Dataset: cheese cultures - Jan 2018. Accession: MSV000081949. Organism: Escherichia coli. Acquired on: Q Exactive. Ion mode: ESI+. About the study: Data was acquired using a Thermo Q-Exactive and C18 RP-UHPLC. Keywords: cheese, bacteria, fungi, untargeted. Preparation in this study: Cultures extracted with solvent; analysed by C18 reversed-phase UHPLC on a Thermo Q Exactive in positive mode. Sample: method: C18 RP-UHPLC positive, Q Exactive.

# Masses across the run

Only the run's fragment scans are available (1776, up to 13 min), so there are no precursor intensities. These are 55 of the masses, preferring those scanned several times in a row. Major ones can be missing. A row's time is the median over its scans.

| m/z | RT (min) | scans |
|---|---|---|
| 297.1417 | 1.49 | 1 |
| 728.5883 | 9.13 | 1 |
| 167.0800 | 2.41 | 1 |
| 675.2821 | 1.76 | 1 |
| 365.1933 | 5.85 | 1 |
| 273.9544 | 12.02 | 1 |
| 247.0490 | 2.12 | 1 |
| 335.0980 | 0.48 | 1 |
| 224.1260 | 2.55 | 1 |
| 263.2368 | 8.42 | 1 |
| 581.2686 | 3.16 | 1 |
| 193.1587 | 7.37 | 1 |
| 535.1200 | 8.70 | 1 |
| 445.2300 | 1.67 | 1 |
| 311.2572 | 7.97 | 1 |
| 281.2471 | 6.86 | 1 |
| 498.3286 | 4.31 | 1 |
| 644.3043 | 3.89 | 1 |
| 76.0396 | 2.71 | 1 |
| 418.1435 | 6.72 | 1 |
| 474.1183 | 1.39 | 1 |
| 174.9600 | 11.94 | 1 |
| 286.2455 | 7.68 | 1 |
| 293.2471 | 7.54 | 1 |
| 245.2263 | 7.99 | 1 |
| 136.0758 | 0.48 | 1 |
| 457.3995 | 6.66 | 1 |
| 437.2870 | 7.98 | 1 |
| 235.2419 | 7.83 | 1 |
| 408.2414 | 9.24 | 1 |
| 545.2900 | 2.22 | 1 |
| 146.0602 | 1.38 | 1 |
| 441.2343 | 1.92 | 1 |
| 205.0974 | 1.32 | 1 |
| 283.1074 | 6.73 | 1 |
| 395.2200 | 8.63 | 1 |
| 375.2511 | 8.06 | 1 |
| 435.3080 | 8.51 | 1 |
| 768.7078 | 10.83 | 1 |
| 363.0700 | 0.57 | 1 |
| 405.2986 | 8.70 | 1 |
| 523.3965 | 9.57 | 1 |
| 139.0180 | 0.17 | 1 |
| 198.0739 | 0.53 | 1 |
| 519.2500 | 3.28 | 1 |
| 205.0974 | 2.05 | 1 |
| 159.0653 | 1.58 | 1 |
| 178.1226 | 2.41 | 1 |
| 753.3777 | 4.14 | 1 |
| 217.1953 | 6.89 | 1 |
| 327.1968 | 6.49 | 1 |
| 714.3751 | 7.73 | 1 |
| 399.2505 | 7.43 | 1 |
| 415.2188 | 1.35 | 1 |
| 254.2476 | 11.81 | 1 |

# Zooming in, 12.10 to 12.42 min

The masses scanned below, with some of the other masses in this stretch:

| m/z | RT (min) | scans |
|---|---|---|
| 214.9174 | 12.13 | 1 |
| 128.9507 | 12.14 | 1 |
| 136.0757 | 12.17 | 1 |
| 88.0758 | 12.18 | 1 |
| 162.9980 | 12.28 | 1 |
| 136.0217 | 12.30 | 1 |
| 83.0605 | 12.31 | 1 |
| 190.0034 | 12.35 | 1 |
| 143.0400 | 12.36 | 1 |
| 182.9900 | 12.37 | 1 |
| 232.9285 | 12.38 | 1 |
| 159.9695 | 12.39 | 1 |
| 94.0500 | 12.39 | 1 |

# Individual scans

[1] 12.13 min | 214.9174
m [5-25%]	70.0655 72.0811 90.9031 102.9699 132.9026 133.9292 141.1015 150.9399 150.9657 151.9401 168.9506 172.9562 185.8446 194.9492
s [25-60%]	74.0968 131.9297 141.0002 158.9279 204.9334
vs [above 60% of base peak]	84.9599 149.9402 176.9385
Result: Likely inorganic or metal-containing ion. Confidence 0.80.

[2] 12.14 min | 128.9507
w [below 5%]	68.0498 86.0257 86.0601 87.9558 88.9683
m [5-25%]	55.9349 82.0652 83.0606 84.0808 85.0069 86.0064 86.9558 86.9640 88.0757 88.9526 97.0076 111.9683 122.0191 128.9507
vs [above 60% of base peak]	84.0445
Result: Likely inorganic or metal-containing ion. This scan alone may not settle the call. Confidence 0.78.

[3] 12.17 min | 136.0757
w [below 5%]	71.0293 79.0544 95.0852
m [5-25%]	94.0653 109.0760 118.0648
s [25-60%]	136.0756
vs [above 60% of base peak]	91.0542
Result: Ion formula C8H10NO+; adduct and structure open. This scan alone may not settle the call. Confidence 0.98.
Peak assignments: m/z 79.0544 C6H7+; m/z 91.0542 C7H7+; m/z 94.0653 C6H8N+; m/z 118.0648 C8H8N+; m/z 136.0756 C8H10NO+ (precursor)

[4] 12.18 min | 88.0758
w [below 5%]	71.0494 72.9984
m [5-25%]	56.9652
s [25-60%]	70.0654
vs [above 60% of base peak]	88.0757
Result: Ion C4H10NO+, likely [M+H]+ of C4H9NO; structure open. Confidence 0.94.
Candidates for C4H9NO [M+H]+, with the chance of each: 3-iminobutan-2-ol, CC(=N)C(C)O (13%); 4-iminobutan-2-ol, CC(O)CC=N (8%); 4-iminobutan-1-ol, N=CCCCO (5%); other (74%)
Peak assignments: m/z 70.0654 C4H8N+; m/z 71.0494 C4H7O+; m/z 88.0757 C4H10NO+ (precursor)

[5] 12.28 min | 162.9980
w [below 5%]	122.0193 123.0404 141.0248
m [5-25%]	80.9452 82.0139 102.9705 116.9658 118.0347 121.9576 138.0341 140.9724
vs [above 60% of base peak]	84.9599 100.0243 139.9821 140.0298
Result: Likely inorganic or metal-containing ion. Confidence 0.80.

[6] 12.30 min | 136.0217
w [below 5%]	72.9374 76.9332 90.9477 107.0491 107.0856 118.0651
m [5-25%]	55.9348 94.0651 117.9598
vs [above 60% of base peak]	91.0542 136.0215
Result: Likely inorganic or metal-containing ion. Confidence 0.80.

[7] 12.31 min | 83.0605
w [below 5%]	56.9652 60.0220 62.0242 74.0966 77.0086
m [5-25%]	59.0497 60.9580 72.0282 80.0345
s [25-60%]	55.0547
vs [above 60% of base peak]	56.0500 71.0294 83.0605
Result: Ion formula C4H7N2+; adduct and structure open. This scan alone may not settle the call.

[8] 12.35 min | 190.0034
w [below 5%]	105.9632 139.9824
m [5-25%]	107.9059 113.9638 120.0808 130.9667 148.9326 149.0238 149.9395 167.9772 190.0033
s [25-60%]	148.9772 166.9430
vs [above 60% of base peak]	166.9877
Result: Likely inorganic or metal-containing ion. Confidence 0.80.

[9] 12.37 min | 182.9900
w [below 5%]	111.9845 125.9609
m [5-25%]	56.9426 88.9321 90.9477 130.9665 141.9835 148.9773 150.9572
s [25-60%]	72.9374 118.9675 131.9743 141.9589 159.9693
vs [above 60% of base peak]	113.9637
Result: Likely inorganic or metal-containing ion. Confidence 0.80.

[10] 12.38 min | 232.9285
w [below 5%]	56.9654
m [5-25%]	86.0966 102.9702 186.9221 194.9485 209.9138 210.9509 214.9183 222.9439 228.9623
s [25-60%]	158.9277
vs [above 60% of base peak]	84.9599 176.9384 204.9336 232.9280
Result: Likely inorganic or metal-containing ion. Confidence 0.80.

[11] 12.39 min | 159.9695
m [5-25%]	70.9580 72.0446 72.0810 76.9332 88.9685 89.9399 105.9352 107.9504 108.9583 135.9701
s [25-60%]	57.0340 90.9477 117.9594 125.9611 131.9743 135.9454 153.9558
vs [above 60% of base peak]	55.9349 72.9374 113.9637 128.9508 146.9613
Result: Likely inorganic or metal-containing ion. Confidence 0.80.

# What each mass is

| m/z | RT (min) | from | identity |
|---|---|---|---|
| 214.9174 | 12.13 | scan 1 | probably an inorganic or metal-containing ion |
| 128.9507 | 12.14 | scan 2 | probably an inorganic or metal-containing ion |
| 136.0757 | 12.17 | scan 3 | probably C8H10NO+ |
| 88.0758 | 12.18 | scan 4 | probably C4H9NO [M+H]+ |
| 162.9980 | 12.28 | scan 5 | probably an inorganic or metal-containing ion |
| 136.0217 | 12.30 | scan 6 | probably an inorganic or metal-containing ion |
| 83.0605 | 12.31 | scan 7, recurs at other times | probably C4H7N2+ (perhaps background, or a peak's tail) |
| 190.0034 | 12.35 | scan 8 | probably an inorganic or metal-containing ion |
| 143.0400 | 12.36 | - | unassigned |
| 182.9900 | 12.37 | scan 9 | probably an inorganic or metal-containing ion |
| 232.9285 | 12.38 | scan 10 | probably an inorganic or metal-containing ion |
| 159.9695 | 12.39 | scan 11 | probably an inorganic or metal-containing ion |
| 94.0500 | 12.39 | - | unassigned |